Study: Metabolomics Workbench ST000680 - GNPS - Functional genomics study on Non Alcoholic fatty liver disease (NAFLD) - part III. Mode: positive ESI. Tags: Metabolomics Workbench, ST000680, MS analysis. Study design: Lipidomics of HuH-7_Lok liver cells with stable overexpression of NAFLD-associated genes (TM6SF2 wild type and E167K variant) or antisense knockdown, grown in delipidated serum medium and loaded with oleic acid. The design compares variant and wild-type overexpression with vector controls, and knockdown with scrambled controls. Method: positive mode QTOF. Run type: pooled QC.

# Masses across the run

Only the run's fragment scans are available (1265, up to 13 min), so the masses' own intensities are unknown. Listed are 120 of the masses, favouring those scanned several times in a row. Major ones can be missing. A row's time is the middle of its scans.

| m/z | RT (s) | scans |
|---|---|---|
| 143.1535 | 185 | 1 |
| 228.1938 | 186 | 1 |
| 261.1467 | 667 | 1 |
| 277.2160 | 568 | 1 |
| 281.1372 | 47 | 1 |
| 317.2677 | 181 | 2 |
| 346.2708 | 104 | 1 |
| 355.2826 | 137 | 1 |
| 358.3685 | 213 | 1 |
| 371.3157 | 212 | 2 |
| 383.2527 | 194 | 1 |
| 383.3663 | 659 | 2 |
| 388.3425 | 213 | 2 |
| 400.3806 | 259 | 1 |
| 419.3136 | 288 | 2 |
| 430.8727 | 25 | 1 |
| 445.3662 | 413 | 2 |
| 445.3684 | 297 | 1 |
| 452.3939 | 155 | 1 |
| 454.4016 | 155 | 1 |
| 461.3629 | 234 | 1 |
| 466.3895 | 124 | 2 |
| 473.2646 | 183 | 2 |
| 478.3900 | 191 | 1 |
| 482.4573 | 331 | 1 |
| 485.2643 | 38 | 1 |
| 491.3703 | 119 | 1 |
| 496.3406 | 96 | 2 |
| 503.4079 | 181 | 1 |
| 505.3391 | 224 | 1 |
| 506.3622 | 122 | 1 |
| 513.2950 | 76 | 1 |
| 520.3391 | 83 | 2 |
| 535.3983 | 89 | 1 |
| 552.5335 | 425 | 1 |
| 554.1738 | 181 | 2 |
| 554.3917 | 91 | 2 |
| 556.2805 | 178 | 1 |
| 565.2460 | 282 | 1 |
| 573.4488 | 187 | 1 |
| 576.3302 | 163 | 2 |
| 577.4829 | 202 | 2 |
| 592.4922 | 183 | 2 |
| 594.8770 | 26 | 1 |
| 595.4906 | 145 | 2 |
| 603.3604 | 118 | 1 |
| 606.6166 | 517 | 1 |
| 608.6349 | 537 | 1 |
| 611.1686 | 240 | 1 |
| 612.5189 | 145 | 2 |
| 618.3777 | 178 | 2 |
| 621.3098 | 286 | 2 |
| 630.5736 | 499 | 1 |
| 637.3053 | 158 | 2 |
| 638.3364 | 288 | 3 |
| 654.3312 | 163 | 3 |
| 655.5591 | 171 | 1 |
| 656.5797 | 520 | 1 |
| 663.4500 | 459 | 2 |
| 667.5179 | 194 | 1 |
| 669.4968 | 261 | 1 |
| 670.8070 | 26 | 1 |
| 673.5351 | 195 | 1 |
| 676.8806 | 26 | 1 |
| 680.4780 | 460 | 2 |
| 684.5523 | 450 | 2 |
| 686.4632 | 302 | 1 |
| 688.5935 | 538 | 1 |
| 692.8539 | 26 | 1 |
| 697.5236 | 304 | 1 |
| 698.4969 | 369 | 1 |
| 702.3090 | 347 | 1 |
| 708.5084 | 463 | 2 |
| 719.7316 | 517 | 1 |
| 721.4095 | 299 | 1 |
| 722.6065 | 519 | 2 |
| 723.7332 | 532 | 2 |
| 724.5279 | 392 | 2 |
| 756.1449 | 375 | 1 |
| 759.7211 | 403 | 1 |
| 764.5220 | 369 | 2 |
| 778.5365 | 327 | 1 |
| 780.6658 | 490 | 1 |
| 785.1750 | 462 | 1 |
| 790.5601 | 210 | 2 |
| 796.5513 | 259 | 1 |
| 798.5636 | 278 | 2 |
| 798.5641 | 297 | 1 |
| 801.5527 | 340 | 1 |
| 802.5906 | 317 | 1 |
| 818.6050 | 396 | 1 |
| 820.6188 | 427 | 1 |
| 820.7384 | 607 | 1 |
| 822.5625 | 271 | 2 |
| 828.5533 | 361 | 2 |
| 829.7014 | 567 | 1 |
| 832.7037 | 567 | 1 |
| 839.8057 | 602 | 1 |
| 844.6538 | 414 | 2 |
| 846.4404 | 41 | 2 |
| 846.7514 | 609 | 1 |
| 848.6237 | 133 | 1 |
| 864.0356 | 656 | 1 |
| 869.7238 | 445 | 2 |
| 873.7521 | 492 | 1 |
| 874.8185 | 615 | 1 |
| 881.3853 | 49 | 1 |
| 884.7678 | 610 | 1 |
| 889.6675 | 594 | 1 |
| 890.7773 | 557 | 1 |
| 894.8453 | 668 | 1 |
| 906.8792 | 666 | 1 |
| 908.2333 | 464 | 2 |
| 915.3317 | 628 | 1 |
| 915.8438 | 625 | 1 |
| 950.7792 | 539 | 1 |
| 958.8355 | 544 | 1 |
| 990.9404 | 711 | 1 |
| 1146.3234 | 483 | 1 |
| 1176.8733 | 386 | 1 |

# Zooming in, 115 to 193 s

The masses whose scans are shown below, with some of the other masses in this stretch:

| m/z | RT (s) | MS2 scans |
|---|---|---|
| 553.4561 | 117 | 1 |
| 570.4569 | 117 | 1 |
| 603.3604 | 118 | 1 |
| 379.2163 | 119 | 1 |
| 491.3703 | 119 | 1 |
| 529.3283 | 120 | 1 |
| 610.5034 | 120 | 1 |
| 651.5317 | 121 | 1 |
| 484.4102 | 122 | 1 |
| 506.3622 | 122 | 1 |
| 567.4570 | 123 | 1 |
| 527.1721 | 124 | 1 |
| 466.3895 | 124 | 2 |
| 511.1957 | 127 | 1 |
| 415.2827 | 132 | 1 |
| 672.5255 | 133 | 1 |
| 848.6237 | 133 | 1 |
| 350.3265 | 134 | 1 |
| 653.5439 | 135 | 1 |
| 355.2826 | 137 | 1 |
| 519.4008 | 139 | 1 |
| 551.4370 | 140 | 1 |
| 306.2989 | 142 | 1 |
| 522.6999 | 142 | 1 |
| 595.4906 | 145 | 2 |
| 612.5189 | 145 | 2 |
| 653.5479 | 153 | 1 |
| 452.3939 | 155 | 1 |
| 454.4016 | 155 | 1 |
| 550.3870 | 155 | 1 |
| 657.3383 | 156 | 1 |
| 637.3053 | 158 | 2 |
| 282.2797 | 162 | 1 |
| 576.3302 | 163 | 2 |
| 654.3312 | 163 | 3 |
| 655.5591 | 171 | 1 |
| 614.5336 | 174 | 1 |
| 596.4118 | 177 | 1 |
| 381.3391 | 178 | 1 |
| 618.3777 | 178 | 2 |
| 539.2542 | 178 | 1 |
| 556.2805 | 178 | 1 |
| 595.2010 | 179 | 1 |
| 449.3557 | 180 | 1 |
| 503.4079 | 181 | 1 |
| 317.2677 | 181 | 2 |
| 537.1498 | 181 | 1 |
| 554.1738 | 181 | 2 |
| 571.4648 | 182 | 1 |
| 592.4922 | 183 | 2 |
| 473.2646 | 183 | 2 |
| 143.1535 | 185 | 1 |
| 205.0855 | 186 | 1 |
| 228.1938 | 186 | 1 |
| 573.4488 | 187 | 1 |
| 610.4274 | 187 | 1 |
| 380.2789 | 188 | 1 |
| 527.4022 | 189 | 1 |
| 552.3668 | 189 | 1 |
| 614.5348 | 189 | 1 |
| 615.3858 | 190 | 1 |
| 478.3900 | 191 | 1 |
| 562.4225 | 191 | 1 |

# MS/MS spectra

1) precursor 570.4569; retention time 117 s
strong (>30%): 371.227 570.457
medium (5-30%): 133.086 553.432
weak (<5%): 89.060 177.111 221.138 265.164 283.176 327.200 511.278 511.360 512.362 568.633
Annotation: Likely formula C29H60O9 ([M+NH4]+, ion C29H64NO9+). Confidence 0.96.
Structure candidates for C29H60O9 [M+NH4]+, most likely first:
CCCCCCCCCCCC(C)OCCOCCOCCOCCOCCOCCOCCOCCO (0.23)
CCCCCCCCCCCCCOCCOCCOCCOCCOCCOCCOCCOCCO (0.06)
CCCCCCC(CCCCCC)OCCOCCOCCOCCOCCOCCOCCOCCO (in silico) (0.03)
something else (0.68)
Peaks:
570.457 C29H64NO9+ (precursor)
553.432 C29H61O9+ (NH3 lost)
371.227 C16H35O9+
327.200 C14H31O8+
221.138 C10H21O5+
177.111 C8H17O4+
133.086 C6H13O3+
89.060 C4H9O2+

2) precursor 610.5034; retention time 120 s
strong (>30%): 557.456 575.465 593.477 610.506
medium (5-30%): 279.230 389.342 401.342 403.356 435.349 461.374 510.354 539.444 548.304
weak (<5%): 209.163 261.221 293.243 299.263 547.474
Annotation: Likely formula C36H64O6 ([M+NH4]+, ion C36H68NO6+). Confidence 0.96.
Peaks:
610.506 C36H68NO6+ (precursor)
593.477 C36H65O6+ (NH3 lost)
575.465 C36H63O5+ (H2O + NH3 lost)
557.456 C36H61O4+ (2 H2O + NH3 lost)
547.474 C35H63O4+ (CH5NO2 lost)
539.444 C36H59O3+
435.349 C27H47O4+
403.356 C27H47O2+
389.342 C26H45O2+
279.230 C18H31O2+

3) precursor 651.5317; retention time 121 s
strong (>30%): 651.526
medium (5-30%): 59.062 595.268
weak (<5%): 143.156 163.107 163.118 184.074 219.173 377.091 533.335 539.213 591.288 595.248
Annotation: Ion formula C38H71N2O6+; adduct and structure open. Another ion of the same compound would help confirm this.

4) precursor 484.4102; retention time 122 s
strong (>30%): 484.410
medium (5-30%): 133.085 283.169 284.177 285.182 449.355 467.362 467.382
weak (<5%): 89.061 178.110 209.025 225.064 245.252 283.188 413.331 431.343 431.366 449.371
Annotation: Best ion formula, uncertain: C25H56NO7+. What was isolated is the M+2 isotope of that ion.

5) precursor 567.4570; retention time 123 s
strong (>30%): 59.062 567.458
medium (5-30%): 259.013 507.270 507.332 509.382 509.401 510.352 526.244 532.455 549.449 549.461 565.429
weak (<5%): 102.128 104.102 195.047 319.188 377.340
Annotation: Losses from the precursor: H2O to 549.449. Low-mass fragments fit 102.128 C6H16N+.

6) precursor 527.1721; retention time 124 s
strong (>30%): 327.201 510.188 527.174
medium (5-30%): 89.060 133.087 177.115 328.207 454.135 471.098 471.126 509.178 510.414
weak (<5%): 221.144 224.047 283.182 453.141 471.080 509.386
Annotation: Low-mass fragments fit 133.087 C6H13O3+, 89.060 C4H9O2+. Commonly read as 133.087 (polyethylene glycol unit), though other structures fit.

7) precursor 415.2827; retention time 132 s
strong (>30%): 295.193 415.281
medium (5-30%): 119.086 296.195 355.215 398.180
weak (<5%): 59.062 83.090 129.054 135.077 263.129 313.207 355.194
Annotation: Best ion formula, uncertain: C21H44KO5+. Another ion of the same compound would help confirm this.

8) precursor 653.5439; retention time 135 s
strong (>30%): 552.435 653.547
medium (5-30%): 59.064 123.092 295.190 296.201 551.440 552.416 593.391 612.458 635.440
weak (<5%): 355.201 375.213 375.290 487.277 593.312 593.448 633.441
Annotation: Ion formula C38H73N2O6+; adduct and structure open. Another ion of the same compound would help confirm this. Confidence 0.91.
Peaks:
653.547 C38H73N2O6+ (precursor)
552.435 C33H60O6+•
551.440 C32H59N2O5+
296.201 C20H26NO+
295.190 C17H27O4+
123.092 C7H11N2+

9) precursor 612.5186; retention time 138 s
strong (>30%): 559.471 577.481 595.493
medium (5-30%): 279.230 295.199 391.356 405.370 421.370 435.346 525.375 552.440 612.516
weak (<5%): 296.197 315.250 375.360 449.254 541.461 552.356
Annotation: Likely formula C36H66O6 ([M+NH4]+, ion C36H70NO6+). Confidence 0.85.
Peaks:
612.516 C36H70NO6+ (precursor)
595.493 C36H67O6+ (NH3 lost)
577.481 C36H65O5+ (H2O + NH3 lost)
559.471 C36H63O4+ (2 H2O + NH3 lost)
541.461 C36H61O3+
421.370 C27H49O3+
405.370 C27H49O2+
391.356 C26H47O2+
279.230 C18H31O2+

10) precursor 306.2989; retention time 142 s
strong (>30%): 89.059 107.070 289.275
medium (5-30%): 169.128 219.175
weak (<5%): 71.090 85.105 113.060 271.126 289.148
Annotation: Likely formula C17H36O3 ([M+NH4]+, ion C17H40NO3+). Confidence 0.95.
Structure candidates for C17H36O3 [M+NH4]+, most likely first:
2-(2-tridecoxyethoxy)ethanol, CCCCCCCCCCCCCOCCOCCO (0.44)
2-[2-(11-methyldodecoxy)ethoxy]ethanol, CC(C)CCCCCCCCCCOCCOCCO (0.03)
something else (0.53)
Peaks:
289.275 C17H37O3+ (NH3 lost)
107.070 C4H11O3+

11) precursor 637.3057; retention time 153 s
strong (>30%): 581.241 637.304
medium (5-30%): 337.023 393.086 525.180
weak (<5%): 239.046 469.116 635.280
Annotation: Best ion formula, uncertain: C33H51O8P2+. Another ion of the same compound would help confirm this. Confidence 0.76.
Peaks:
637.304 C33H51O8P2+ (precursor)
581.241 C29H43O8P2+ (C4H8 lost)
525.180 C25H35O8P2+
469.116 C21H27O8P2+
393.086 C15H23O8P2+
337.023 C11H15O8P2+

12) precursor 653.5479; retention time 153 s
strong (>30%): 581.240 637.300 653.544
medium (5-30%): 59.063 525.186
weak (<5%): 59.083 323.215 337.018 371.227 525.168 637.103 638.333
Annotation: Best ion formula, uncertain: C38H73N2O6+. Another ion of the same compound would help confirm this. Much of the strong signal is not assigned to this ion.

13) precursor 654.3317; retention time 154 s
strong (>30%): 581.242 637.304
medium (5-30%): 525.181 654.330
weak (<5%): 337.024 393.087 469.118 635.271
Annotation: [M+NH4]+ of C33H50O8P2; best candidate, uncertain: CC(C)(C)c1ccc(OP2(=O)OCC3(CO2)COP(=O)(Oc2ccc(C(C)(C)C)cc2C(C)(C)C)OC3)c(C(C)(C)C)c1. Confidence 0.63.
Structure candidates for C33H50O8P2 [M+NH4]+, most likely first:
CC(C)(C)c1ccc(OP2(=O)OCC3(CO2)COP(=O)(Oc2ccc(C(C)(C)C)cc2C(C)(C)C)OC3)c(C(C)(C)C)c1 (0.63)
something else (0.37)
Peaks:
654.330 C33H54NO8P2+ (precursor)
637.304 C33H51O8P2+ (NH3 lost)
581.242 C29H43O8P2+ (C4H11N lost)
525.181 C25H35O8P2+
393.087 C15H23O8P2+

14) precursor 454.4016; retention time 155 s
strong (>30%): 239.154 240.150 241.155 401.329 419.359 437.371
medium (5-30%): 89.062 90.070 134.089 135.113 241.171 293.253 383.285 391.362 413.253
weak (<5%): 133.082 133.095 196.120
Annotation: Best ion formula, uncertain: C24H54NO6+. What was isolated is the M+2 isotope of that ion.

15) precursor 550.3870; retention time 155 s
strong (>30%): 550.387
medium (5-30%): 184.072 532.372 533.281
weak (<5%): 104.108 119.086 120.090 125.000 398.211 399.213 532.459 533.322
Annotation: lysophosphatidylcholine; LPC 20:1; C28H56NO7P; [M+H]+.
Peaks:
550.387 C28H57NO7P+ (precursor)
125.000 C2H6O4P+
119.086 C9H11+
104.108 C5H14NO+

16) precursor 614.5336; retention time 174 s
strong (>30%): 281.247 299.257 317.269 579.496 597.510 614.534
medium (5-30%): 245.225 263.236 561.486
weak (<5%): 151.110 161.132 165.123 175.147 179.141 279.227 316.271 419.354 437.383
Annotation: Likely formula C36H68O6 ([M+NH4]+, ion C36H72NO6+). Confidence 0.91.
Peaks:
614.534 C36H72NO6+ (precursor)
597.510 C36H69O6+ (NH3 lost)
579.496 C36H67O5+ (H2O + NH3 lost)
561.486 C36H65O4+ (2 H2O + NH3 lost)
317.269 C18H37O4+
299.257 C18H35O3+
281.247 C18H33O2+
263.236 C18H31O+
245.225 C18H29+

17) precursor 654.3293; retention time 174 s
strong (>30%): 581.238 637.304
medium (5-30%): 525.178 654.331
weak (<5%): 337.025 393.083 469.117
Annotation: [M+NH4]+ of C33H50O8P2; best candidate, uncertain: CC(C)(C)c1ccc(OP2(=O)OCC3(CO2)COP(=O)(Oc2ccc(C(C)(C)C)cc2C(C)(C)C)OC3)c(C(C)(C)C)c1. Confidence 0.63.
Structure candidates for C33H50O8P2 [M+NH4]+, most likely first:
CC(C)(C)c1ccc(OP2(=O)OCC3(CO2)COP(=O)(Oc2ccc(C(C)(C)C)cc2C(C)(C)C)OC3)c(C(C)(C)C)c1 (0.63)
something else (0.37)
Peaks:
654.331 C33H54NO8P2+ (precursor)
637.304 C33H51O8P2+ (NH3 lost)
525.178 C25H35O8P2+

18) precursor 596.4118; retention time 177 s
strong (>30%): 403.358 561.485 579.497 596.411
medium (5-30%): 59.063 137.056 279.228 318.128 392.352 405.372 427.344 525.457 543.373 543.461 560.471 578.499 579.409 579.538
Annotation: Best ion formula, uncertain: C33H58NO8+.

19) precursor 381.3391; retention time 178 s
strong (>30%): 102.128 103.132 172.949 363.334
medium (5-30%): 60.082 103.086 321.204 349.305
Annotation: Low-mass fragments fit 103.086 C4H11N2O+, 102.128 C6H16N+.

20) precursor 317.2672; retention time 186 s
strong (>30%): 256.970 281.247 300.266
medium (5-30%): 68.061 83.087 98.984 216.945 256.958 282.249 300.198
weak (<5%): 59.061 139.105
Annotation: Tentatively 9,10-Dihydroxystearic acid, CCCCCCCCC(O)C(O)CCCCCCCC(=O)O or a related isomer (C18H36O4, [M+H]+).

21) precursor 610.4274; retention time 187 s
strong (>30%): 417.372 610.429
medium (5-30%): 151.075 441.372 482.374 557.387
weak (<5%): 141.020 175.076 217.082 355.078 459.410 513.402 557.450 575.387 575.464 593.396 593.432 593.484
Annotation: Likely formula C34H56O8 ([M+NH4]+, ion C34H60NO8+). Confidence 1.00.
Structure candidates for C34H56O8 [M+NH4]+, most likely first:
Cc1c(OC2OC(C(=O)O)C(O)C(O)C2O)cc2c(c1C)OC(C)(CCCC(C)CCCC(C)CCCC(C)C)CC2 (in silico) (0.19)
something else (0.81)
Peaks:
610.429 C34H60NO8+ (precursor)
557.387 C34H53O6+ (2 H2O + NH3 lost)
441.372 C30H49O2+
417.372 C28H49O2+
151.075 C9H11O2+

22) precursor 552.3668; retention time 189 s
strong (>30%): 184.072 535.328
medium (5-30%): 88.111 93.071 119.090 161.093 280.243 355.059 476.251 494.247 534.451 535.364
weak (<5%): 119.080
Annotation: Best ion formula, uncertain: C27H55NO8P+.

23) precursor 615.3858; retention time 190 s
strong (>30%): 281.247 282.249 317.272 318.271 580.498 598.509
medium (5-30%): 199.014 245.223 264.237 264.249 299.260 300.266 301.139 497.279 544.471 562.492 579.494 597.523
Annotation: Appears at about the same time as scan 21, and the two masses fit one molecule, C34H56O8, as [M+NH4]+ there and [M+Na]+ here. That would make the ion C34H56NaO8+.

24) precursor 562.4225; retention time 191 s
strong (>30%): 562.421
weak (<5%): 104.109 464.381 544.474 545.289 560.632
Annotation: Best ion formula, uncertain: C30H61NO6P+.

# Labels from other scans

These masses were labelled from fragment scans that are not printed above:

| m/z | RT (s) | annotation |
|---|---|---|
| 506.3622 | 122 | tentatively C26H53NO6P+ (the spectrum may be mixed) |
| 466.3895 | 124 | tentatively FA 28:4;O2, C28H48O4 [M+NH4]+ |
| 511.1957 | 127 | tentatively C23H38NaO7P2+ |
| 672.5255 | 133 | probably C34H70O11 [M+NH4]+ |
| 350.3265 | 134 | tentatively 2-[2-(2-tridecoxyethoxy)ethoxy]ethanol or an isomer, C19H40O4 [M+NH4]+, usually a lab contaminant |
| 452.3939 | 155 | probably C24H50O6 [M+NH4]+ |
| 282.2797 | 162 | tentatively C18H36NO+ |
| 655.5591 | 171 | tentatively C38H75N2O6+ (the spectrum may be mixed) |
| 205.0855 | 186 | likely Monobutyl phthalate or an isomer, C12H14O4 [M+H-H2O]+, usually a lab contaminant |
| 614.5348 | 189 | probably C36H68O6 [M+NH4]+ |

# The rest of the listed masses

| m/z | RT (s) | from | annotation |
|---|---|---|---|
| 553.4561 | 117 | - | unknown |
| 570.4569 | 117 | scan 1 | probably C29H60O9 [M+NH4]+, in a PEG-type series, so probably a contaminant |
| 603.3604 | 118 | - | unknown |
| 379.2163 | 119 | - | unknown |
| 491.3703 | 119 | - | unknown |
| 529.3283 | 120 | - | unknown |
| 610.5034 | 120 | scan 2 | probably C36H64O6 [M+NH4]+ |
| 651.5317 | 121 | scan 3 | probably C38H71N2O6+ |
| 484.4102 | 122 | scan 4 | perhaps an isotope peak of C25H56NO7+ |
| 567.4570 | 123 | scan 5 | unknown |
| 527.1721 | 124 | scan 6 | unknown |
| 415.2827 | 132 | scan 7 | tentatively C21H44KO5+ |
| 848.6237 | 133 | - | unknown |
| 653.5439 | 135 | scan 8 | probably C38H73N2O6+ |
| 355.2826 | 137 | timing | probably [M+Na]+ of the molecule that gives 350.3265 (tentatively 2-[2-(2-tridecoxyethoxy)ethoxy]ethanol or an isomer), usually a lab contaminant |
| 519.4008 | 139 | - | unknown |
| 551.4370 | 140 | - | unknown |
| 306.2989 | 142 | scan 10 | probably C17H36O3 [M+NH4]+, in a PEG-type series, so probably a contaminant |
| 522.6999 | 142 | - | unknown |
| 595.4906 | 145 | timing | probably [M+H]+ of the molecule that gives 612.5189 (C36H66O6) |
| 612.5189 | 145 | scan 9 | probably C36H66O6 [M+NH4]+ |
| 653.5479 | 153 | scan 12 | tentatively C38H73N2O6+ (the spectrum may be mixed) |
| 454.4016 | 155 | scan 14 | perhaps an isotope peak of C24H54NO6+ |
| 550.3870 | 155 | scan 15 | LPC 20:1, C28H56NO7P [M+H]+ |
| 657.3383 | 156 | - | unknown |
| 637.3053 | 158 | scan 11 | tentatively C33H51O8P2+ |
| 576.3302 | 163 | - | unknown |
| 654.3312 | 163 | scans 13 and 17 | tentatively CC(C)(C)c1ccc(OP2(=O)OCC3(CO2)COP(=O)(Oc2ccc(C(C)(C)C)cc2C(C)(C)C)OC3)c(C(C)(C)C)c1, C33H50O8P2 [M+NH4]+, usually a lab contaminant |
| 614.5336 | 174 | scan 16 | probably C36H68O6 [M+NH4]+ |
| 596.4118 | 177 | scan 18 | tentatively C33H58NO8+ |
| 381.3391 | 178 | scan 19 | unknown |
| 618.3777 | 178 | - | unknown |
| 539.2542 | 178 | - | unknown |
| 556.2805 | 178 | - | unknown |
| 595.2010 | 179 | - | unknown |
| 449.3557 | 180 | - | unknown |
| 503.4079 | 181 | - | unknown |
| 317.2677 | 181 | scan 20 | tentatively 9,10-Dihydroxystearic acid or an isomer, C18H36O4 [M+H]+ |
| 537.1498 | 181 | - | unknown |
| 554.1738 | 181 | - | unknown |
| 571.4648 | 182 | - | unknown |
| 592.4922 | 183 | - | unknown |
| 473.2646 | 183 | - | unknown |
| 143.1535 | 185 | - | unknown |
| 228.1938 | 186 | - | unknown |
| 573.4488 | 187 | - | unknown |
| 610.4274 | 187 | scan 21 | probably C34H56O8 [M+NH4]+ |
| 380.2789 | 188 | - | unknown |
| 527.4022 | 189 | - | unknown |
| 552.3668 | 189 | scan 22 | tentatively C27H55NO8P+ |
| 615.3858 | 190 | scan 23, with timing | probably [M+Na]+ of the molecule that gives 610.4274 (C34H56O8) |
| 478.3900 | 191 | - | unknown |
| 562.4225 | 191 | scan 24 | tentatively C30H61NO6P+ |

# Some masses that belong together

- At 134 s, 2 masses probably come from one molecule, tentatively 2-[2-(2-tridecoxyethoxy)ethoxy]ethanol or an isomer (C19H40O4), usually a lab contaminant: 350.3265 [M+NH4]+ and 355.2826 [M+Na]+.
- At 145 s, 2 masses probably come from one molecule, C36H66O6: 612.5189 [M+NH4]+ and 595.4906 [M+H]+.
- At 187 s, 2 masses probably come from one molecule, C34H56O8: 610.4274 [M+NH4]+ and 615.3858 [M+Na]+.